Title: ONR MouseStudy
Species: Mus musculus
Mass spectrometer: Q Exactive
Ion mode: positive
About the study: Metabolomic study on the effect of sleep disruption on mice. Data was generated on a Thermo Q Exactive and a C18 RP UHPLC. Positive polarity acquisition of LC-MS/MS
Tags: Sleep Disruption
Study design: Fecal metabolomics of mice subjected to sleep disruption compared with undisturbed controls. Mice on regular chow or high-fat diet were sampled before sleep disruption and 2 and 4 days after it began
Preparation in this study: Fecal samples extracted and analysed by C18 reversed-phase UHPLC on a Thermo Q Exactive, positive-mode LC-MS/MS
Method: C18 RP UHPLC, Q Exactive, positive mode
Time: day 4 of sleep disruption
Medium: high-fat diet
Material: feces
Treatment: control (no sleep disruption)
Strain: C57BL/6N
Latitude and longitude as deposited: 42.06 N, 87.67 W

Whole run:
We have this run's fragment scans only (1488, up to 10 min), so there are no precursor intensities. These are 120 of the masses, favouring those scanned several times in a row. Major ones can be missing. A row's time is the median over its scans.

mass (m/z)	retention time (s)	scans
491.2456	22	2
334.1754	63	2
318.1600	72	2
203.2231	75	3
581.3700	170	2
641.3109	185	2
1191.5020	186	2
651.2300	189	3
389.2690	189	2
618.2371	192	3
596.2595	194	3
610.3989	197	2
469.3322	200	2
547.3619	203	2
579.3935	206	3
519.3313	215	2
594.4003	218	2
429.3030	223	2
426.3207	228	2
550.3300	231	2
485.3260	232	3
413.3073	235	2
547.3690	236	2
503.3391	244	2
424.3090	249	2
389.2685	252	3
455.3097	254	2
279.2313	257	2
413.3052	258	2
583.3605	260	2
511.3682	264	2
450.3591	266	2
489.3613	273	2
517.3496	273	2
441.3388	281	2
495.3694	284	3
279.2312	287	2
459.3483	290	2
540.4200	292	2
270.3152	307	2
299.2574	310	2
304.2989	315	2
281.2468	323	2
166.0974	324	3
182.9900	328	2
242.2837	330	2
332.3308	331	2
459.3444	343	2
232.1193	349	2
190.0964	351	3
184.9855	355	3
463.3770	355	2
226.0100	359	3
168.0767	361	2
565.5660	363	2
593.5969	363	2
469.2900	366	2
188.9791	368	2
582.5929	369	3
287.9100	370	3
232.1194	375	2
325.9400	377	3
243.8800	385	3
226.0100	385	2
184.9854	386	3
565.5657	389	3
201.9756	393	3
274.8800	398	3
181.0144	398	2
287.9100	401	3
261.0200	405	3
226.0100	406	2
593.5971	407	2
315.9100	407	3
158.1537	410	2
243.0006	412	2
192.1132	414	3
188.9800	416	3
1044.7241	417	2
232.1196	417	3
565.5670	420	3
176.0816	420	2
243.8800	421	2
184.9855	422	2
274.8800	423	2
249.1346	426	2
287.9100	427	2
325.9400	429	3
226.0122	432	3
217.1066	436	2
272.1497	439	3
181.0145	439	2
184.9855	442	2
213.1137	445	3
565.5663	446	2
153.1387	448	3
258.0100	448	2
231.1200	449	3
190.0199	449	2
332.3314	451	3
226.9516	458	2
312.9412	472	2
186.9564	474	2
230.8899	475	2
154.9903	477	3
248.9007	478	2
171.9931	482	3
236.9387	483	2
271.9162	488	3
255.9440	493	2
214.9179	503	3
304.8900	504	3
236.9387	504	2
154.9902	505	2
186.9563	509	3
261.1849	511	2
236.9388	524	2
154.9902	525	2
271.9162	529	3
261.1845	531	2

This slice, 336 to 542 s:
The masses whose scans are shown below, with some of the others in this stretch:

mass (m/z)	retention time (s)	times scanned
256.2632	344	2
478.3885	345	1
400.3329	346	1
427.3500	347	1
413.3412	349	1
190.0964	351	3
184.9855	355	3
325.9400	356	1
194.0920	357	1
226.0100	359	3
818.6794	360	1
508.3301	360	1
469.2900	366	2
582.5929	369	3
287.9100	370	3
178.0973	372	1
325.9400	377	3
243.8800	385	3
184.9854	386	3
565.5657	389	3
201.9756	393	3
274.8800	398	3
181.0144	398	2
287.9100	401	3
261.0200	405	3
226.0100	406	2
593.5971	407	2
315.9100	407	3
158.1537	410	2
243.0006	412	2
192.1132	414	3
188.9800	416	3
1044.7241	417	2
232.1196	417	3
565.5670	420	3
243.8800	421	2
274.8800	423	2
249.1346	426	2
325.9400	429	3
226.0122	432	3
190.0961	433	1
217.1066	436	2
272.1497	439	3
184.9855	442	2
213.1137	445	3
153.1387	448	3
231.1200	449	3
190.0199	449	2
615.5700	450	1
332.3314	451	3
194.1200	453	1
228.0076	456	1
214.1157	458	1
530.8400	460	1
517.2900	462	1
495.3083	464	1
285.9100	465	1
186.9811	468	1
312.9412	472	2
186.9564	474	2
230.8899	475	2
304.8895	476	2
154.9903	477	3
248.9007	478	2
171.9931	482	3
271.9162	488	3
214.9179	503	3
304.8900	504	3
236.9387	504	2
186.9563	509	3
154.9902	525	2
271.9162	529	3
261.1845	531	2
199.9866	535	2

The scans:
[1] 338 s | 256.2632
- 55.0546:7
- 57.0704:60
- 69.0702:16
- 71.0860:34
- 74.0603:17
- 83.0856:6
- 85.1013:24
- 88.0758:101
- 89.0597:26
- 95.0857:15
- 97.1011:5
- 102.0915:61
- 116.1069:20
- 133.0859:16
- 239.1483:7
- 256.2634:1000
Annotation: [M+H]+ of Palmitamide (C16H33NO); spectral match. CCCCCCCCCCCCCCCC(N)=O Chain, branch and double-bond positions are not determined.
Assigned peaks: 55.0546 = C4H7+; 57.0704 = C4H9+; 69.0702 = C5H9+; 71.0860 = C5H11+; 74.0603 = C3H8NO+; 83.0856 = C6H11+; 85.1013 = C6H13+; 88.0758 = C4H10NO+; 95.0857 = C7H11+; 97.1011 = C7H13+; 102.0915 = C5H12NO+; 116.1069 = C6H14NO+; 256.2634 = C16H34NO+ precursor

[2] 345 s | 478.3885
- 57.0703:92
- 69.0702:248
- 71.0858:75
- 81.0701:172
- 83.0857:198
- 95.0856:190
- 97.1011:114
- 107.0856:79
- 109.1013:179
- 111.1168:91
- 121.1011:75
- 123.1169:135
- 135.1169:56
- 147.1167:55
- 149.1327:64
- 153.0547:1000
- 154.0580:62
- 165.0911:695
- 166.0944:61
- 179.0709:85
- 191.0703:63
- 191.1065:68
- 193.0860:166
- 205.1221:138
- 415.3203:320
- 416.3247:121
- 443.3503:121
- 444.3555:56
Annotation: Neutral losses: H2O + NH3 to 443.3503. Small ions: 149.1327 C11H17+, 147.1167 C11H15+, 135.1169 C10H15+, 123.1169 C9H15+, 111.1168 C8H15+, 109.1013 C8H13+, 107.0856 C8H11+, 97.1011 C7H13+, 95.0856 C7H11+, 83.0857 C6H11+, 81.0701 C6H9+, 71.0858 C5H11+, 69.0702 C5H9+, 57.0703 C4H9+. Formula: undetermined. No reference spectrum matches.

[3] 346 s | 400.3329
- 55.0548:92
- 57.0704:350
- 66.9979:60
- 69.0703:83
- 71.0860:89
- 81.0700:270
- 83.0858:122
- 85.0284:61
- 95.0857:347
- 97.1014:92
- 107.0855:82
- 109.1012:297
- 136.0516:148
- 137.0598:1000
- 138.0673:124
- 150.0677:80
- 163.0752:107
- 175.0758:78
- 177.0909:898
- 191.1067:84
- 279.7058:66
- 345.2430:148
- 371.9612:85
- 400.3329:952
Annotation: Small ions: 109.1012 C8H13+, 107.0855 C8H11+, 97.1014 C7H13+, 95.0857 C7H11+, 85.0284 C4H5O2+, 83.0858 C6H11+, 81.0700 C6H9+, 71.0860 C5H11+, 69.0703 C5H9+, 57.0704 C4H9+, 55.0548 C4H7+. Formula: undetermined. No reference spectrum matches.

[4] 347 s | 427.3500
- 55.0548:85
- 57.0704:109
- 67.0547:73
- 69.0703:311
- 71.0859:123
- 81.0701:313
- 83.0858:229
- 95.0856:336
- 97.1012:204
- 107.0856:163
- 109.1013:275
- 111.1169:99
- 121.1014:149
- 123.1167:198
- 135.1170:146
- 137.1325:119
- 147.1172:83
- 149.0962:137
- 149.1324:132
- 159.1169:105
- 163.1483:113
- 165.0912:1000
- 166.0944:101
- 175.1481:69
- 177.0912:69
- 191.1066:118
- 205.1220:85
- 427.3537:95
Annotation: Small ions: 163.1483 C12H19+, 159.1169 C12H15+, 149.1324 C11H17+, 147.1172 C11H15+, 137.1325 C10H17+, 135.1170 C10H15+, 123.1167 C9H15+, 111.1169 C8H15+, 109.1013 C8H13+, 107.0856 C8H11+, 97.1012 C7H13+, 95.0856 C7H11+, 83.0858 C6H11+, 81.0701 C6H9+, 71.0859 C5H11+, 69.0703 C5H9+, 67.0547 C5H7+, 57.0704 C4H9+, 55.0548 C4H7+. Tentative formulas, best first: C24H47N2O4+, score 0.23. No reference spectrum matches.

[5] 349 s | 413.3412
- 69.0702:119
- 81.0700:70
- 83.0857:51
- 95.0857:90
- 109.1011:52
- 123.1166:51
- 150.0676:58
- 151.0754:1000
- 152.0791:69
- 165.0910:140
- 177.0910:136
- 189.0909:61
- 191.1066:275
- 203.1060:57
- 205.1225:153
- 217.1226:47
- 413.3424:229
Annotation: [M+H]+ of C28H44O2; a weak lead is CC(C)=CCCC(C)CCCC(C)=CCCC1(C)CCc2cc(O)c(C)c(C)c2O1 or something close to it. Estimated probability 0.52.
Assigned peaks: 69.0702 = C5H9+; 81.0700 = C6H9+; 83.0857 = C6H11+; 95.0857 = C7H11+; 109.1011 = C8H13+; 123.1166 = C9H15+; 151.0754 = C9H11O2+; 165.0910 = C10H13O2+; 177.0910 = C11H13O2+; 189.0909 = C12H13O2+; 191.1066 = C12H15O2+; 203.1060 = C13H15O2+; 205.1225 = C13H17O2+; 217.1226 = C14H17O2+; 413.3424 = C28H45O2+ precursor
Possible structures for C28H44O2 [M+H]+ (probability): CC(C)=CCCC(C)CCCC(C)=CCCC1(C)CCc2cc(O)c(C)c(C)c2O1 37%; CC(=CCCC1(C)CCc2c(C)c(O)cc(C)c2O1)CCC=C(C)CCCC(C)C 20%; C=CC(C(C)CCC=C(C)CCCC(C)C)C1(C)CCc2c(C)c(O)cc(C)c2O1 3%; none of these 40%

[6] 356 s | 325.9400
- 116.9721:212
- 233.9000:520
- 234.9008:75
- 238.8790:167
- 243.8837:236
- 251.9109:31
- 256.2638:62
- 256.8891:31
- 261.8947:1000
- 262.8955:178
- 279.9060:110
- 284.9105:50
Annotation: Likely inorganic or metal-containing ion. Estimated probability 0.80.

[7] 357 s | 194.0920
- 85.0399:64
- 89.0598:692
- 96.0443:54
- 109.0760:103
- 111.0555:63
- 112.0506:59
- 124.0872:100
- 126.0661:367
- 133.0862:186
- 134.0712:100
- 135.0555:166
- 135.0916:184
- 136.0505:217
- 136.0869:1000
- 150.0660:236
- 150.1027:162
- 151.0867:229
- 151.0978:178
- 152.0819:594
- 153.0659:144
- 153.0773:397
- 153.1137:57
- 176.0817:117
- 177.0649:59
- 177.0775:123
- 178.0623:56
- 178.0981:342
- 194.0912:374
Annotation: C9H12N3O2+; most likely C9H11N3O2 as [M+H]+. No structure assigned. Estimated probability 0.88.
Assigned peaks: 85.0399 = C3H5N2O+; 96.0443 = C5H6NO+ (C4H6N2O lost); 109.0760 = C6H9N2+ (C3H3NO2 lost); 111.0555 = C5H7N2O+ (C4H5NO lost); 112.0506 = C4H6N3O+ (C5H6O lost); 124.0872 = C6H10N3+ (C3H2O2 lost); 126.0661 = C5H8N3O+ (C4H4O lost); 134.0712 = C7H8N3+ (C2H4O2 lost); 135.0555 = C7H7N2O+ (C2H5NO lost); 135.0916 = C8H11N2+ (CHNO2 lost); 136.0505 = C6H6N3O+ (C3H6O lost); 136.0869 = C7H10N3+ (C2H2O2 lost); 150.0660 = C7H8N3O+ (C2H4O lost); 150.1027 = C8H12N3+ (CO2 lost); 151.0867 = C8H11N2O+ (HNCO lost); 152.0819 = C7H10N3O+ (C2H2O lost); 153.0659 = C7H9N2O2+ (C2H3N lost); 176.0817 = C9H10N3O+ (H2O lost); 177.0649 = C9H9N2O2+ (NH3 lost); 178.0623 = C8H8N3O2+ (CH4 lost); 194.0912 = C9H12N3O2+ precursor
Possible structures for C9H11N3O2 [M+H]+ (probability): CC(=O)Nc1cccc(NC(C)=O)n1 6%; CC(=O)Nc1[nH]c(=O)ncc1C1CC1 (in silico) 5%; none of these 89%

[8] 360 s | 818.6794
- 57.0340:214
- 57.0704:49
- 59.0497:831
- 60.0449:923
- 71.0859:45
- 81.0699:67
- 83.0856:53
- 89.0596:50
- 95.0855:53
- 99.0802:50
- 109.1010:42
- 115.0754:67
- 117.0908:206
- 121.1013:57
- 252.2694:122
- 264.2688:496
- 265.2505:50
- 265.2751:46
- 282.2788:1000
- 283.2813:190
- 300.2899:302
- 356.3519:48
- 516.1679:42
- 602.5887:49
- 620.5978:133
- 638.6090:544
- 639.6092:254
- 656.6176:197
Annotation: Small ions: 95.0855 C7H11+, 89.0596 C4H9O2+, 83.0856 C6H11+, 81.0699 C6H9+, 60.0449 C2H6NO+, 59.0497 C3H7O+, 57.0340 C3H5O+. Formula: undetermined. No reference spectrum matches.

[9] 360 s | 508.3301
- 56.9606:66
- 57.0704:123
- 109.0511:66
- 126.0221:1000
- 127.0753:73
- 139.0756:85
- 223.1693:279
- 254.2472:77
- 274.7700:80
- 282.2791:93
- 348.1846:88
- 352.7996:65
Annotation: Small ions: 57.0704 C4H9+. Tentative formulas, best first: C25H50NO7S+, score 0.27. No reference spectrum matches.

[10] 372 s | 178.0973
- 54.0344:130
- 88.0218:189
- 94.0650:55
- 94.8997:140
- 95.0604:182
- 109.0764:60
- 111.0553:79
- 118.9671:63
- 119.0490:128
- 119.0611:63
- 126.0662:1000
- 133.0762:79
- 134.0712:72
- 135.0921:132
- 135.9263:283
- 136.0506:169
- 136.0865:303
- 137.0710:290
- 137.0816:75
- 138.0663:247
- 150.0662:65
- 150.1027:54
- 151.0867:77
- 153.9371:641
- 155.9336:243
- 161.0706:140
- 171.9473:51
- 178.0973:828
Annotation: C9H12N3O+; most likely C9H11N3O as [M+H]+. No structure assigned. Estimated probability 0.75.
Assigned peaks: 54.0344 = C3H4N+; 94.0650 = C6H8N+ (C3H4N2O lost); 95.0604 = C5H7N2+ (C4H5NO lost); 109.0764 = C6H9N2+ (C3H3NO lost); 111.0553 = C5H7N2O+ (C4H5N lost); 119.0490 = C8H7O+ (CH5N3 lost); 119.0611 = C7H7N2+ (C2H5NO lost); 126.0662 = C5H8N3O+ (C4H4 lost); 133.0762 = C8H9N2+ (CH3NO lost); 134.0712 = C7H8N3+ (C2H4O lost); 135.0921 = C8H11N2+ (HNCO lost); 136.0506 = C6H6N3O+ (C3H6 lost); 136.0865 = C7H10N3+ (C2H2O lost); 137.0710 = C7H9N2O+ (C2H3N lost); 138.0663 = C6H8N3O+ (C3H4 lost); 150.0662 = C7H8N3O+ (C2H4 lost); 150.1027 = C8H12N3+ (CO lost); 151.0867 = C8H11N2O+ (HCN lost); 161.0706 = C9H9N2O+ (NH3 lost); 178.0973 = C9H12N3O+ precursor

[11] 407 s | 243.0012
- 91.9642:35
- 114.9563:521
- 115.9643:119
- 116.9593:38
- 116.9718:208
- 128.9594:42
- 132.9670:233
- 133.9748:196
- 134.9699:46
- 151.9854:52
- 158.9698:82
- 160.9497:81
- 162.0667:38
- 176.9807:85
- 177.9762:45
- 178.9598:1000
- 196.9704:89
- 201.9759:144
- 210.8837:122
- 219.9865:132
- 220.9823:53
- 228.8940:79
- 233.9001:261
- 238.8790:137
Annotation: Likely inorganic or metal-containing ion. Estimated probability 0.80.

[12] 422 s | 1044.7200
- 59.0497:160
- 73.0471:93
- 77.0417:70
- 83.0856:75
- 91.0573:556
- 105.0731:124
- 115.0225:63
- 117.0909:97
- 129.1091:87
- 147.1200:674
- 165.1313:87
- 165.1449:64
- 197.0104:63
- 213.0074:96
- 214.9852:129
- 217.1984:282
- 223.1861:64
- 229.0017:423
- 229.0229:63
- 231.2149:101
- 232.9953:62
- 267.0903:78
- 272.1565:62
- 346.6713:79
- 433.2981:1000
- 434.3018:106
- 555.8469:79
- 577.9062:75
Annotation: Small ions: 83.0856 C6H11+, 59.0497 C3H7O+. Formula: undetermined. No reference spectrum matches.

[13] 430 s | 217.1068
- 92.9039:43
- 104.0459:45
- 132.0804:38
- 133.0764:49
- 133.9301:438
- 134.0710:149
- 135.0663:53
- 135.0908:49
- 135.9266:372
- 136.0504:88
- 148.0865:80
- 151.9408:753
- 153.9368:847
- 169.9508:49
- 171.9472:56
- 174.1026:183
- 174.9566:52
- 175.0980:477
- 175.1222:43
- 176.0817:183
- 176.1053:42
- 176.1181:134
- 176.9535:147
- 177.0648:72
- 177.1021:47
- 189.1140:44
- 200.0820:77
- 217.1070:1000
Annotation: Small ions: 148.0865 C8H10N3+, 134.0710 C7H8N3+. Formula: undetermined. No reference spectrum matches.

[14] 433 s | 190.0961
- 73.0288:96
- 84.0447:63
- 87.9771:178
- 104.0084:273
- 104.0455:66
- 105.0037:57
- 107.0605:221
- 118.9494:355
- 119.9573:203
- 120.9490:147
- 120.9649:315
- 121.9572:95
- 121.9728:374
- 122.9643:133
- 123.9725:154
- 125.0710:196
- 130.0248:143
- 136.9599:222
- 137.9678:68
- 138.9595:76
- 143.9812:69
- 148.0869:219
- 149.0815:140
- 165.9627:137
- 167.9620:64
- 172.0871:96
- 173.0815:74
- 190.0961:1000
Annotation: Ion formula probably C10H12N3O+. This scan alone may not settle the call. Some main peaks are unassigned, so the spectrum may be mixed.

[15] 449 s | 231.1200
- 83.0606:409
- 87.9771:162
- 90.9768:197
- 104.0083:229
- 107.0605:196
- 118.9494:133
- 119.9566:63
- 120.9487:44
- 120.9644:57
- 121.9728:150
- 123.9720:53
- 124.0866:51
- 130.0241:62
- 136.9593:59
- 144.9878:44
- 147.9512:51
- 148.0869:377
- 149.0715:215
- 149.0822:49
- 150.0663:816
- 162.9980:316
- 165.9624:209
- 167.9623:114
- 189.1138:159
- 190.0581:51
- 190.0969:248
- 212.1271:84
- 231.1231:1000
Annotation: Small ions: 124.0866 C6H10N3+, 107.0605 C6H7N2+, 83.0606 C4H7N2+. Formula: undetermined. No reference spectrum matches.

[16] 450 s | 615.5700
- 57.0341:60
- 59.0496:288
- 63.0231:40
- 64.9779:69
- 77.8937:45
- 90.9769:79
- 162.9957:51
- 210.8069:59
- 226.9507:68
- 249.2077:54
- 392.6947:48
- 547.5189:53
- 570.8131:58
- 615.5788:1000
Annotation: Small ions: 63.0231 C5H3+, 59.0496 C3H7O+, 57.0341 C3H5O+. Formula: undetermined. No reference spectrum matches.

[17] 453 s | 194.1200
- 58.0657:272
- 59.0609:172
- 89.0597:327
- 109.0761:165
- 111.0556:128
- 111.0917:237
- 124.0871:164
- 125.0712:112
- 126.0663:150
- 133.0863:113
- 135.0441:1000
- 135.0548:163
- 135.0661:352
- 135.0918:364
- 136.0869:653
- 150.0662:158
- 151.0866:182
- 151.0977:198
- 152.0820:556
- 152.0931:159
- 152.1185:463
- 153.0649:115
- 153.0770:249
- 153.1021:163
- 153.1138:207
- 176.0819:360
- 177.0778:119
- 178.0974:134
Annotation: Small ions: 89.0597 C4H9O2+, 58.0657 C3H8N+. Possible markers: 89.0597 (polyethylene glycol unit). Formula: undetermined. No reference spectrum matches.

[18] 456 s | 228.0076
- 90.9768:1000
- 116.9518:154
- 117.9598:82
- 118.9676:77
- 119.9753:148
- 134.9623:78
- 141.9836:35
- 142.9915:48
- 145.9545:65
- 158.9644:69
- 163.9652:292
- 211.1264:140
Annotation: Likely inorganic or metal-containing ion. Estimated probability 0.80.

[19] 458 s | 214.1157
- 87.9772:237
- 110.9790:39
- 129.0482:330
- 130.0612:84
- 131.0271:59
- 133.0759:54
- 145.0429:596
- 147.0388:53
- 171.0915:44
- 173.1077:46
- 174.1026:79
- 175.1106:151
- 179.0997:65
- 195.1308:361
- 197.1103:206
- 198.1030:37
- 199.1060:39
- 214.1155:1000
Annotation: Formula: undetermined. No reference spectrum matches.

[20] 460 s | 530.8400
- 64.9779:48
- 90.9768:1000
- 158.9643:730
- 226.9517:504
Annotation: Likely salt cluster ion: C5H9O12Cl2Na7K+. Estimated probability 0.85.

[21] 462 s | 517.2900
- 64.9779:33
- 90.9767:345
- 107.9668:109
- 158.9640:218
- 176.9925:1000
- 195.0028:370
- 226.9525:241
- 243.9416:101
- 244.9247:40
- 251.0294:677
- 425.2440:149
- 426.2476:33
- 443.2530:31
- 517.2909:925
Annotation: A weak lead: LPG O-18:2, C24H47O8P, [M+Na]+. Estimated probability 0.65.
Assigned peaks: 176.9925 = C3H7NaO5P+; 195.0028 = C3H9NaO6P+; 251.0294 = C6H13NaO7P+; 517.2909 = C24H47NaO8P+ precursor

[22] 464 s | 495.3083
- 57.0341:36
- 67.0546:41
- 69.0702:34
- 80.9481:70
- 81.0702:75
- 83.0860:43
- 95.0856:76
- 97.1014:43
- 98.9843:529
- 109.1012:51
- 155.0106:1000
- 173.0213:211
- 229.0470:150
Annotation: Comes out with scan 21, and the two masses fit one molecule, C24H47O8P, as [M+Na]+ there and [M+H]+ here. That would make the ion C24H48O8P+.
Assigned peaks: 67.0546 = C5H7+; 81.0702 = C6H9+; 83.0860 = C6H11+; 95.0856 = C7H11+; 97.1014 = C7H13+; 98.9843 = H4O4P+; 109.1012 = C8H13+; 155.0106 = C3H8O5P+; 173.0213 = C3H10O6P+; 229.0470 = C6H14O7P+

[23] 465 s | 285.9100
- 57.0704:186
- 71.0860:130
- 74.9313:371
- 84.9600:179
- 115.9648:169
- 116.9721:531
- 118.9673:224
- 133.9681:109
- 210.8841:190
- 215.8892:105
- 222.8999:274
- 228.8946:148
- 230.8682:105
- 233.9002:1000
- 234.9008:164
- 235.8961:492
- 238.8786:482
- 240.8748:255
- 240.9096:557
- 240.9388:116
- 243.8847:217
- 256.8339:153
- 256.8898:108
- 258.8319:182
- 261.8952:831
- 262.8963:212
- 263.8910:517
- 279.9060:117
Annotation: Likely inorganic or metal-containing ion. Estimated probability 0.80.

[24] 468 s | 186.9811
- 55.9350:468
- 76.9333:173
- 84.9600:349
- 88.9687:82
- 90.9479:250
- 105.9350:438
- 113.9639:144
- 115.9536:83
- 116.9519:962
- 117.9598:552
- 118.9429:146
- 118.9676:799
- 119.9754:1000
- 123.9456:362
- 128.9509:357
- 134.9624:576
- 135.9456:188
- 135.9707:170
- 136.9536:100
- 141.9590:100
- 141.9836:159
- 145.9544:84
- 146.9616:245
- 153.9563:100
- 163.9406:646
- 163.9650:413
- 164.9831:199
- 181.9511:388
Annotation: Likely inorganic or metal-containing ion. Estimated probability 0.80.

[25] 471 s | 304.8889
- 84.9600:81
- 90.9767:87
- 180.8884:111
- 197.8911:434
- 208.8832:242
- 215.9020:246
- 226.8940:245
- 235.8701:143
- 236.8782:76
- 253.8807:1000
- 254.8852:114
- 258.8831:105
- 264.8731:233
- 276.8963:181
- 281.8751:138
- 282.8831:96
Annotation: Likely inorganic or metal-containing ion. Estimated probability 0.80.

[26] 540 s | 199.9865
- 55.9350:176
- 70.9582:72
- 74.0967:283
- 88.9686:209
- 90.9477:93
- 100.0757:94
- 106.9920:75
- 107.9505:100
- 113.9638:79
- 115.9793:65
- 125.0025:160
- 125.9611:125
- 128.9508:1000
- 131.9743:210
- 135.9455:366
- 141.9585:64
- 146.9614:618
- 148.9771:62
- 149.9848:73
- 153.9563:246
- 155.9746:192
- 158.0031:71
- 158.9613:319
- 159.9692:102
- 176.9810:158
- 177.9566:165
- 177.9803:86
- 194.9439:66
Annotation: Likely inorganic or metal-containing ion. Estimated probability 0.80.

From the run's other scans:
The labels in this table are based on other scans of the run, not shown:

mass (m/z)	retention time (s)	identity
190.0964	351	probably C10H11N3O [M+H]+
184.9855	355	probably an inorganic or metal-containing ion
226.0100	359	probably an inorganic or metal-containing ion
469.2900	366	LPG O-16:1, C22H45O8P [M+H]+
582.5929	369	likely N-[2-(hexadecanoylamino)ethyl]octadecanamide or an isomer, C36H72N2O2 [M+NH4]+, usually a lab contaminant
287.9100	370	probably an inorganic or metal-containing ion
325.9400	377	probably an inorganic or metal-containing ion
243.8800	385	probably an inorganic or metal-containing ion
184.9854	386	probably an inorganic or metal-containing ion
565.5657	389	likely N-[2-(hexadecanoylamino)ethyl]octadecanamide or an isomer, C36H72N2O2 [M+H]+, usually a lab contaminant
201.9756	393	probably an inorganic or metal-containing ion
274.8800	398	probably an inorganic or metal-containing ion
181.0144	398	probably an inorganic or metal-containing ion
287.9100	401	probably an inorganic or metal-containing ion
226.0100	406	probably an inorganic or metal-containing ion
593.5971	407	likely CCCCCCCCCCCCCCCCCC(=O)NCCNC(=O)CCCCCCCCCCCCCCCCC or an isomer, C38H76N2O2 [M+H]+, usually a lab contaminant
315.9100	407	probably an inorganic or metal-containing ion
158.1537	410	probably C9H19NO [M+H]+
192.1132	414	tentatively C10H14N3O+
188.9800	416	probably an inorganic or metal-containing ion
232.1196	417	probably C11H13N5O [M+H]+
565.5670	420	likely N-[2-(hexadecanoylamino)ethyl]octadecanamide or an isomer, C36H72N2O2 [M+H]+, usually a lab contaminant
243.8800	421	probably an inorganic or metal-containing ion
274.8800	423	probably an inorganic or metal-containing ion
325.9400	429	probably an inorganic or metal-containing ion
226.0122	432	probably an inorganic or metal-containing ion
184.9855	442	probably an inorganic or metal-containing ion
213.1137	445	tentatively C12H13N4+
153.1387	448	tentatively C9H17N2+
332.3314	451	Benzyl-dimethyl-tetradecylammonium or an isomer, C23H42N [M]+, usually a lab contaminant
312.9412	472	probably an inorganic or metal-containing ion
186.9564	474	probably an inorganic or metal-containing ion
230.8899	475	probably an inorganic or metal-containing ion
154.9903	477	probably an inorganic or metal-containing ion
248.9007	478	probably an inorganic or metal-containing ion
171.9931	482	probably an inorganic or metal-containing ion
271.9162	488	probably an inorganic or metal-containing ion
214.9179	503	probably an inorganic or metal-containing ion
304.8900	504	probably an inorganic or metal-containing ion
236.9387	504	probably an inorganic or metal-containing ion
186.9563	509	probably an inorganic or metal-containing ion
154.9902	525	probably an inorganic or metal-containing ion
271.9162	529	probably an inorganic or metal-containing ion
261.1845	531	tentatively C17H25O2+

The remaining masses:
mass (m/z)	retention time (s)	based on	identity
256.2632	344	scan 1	putatively Palmitamide or an isomer, C16H33NO [M+H]+, usually a lab contaminant
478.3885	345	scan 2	unknown
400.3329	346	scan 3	unknown
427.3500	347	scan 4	unknown
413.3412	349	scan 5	tentatively CC(C)=CCCC(C)CCCC(C)=CCCC1(C)CCc2cc(O)c(C)c(C)c2O1 or an isomer, C28H44O2 [M+H]+
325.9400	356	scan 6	probably an inorganic or metal-containing ion
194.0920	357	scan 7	probably C9H11N3O2 [M+H]+
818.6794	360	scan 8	unknown
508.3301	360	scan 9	unknown
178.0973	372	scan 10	probably C9H11N3O [M+H]+
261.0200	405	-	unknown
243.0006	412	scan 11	probably an inorganic or metal-containing ion
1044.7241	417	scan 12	unknown
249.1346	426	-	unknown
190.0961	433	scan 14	tentatively C10H12N3O+ (the spectrum may be mixed)
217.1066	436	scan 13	unknown
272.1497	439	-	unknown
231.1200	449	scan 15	unknown
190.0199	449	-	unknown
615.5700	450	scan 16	unknown
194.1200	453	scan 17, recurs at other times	unknown (perhaps background, or a peak's tail)
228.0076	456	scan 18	probably an inorganic or metal-containing ion
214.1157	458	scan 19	unknown
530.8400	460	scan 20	probably a salt cluster ion
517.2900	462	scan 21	tentatively LPG O-18:2, C24H47O8P [M+Na]+
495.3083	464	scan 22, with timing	probably [M+H]+ of the molecule that gives 517.2900 (tentatively LPG O-18:2)
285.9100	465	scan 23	probably an inorganic or metal-containing ion
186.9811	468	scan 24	probably an inorganic or metal-containing ion
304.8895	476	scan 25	probably an inorganic or metal-containing ion
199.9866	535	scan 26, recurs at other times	probably an inorganic or metal-containing ion (perhaps background, or a peak's tail)

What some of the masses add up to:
- At 462 s, 2 masses probably come from one molecule, tentatively LPG O-18:2 (C24H47O8P): 517.2900 [M+Na]+ and 495.3083 [M+H]+.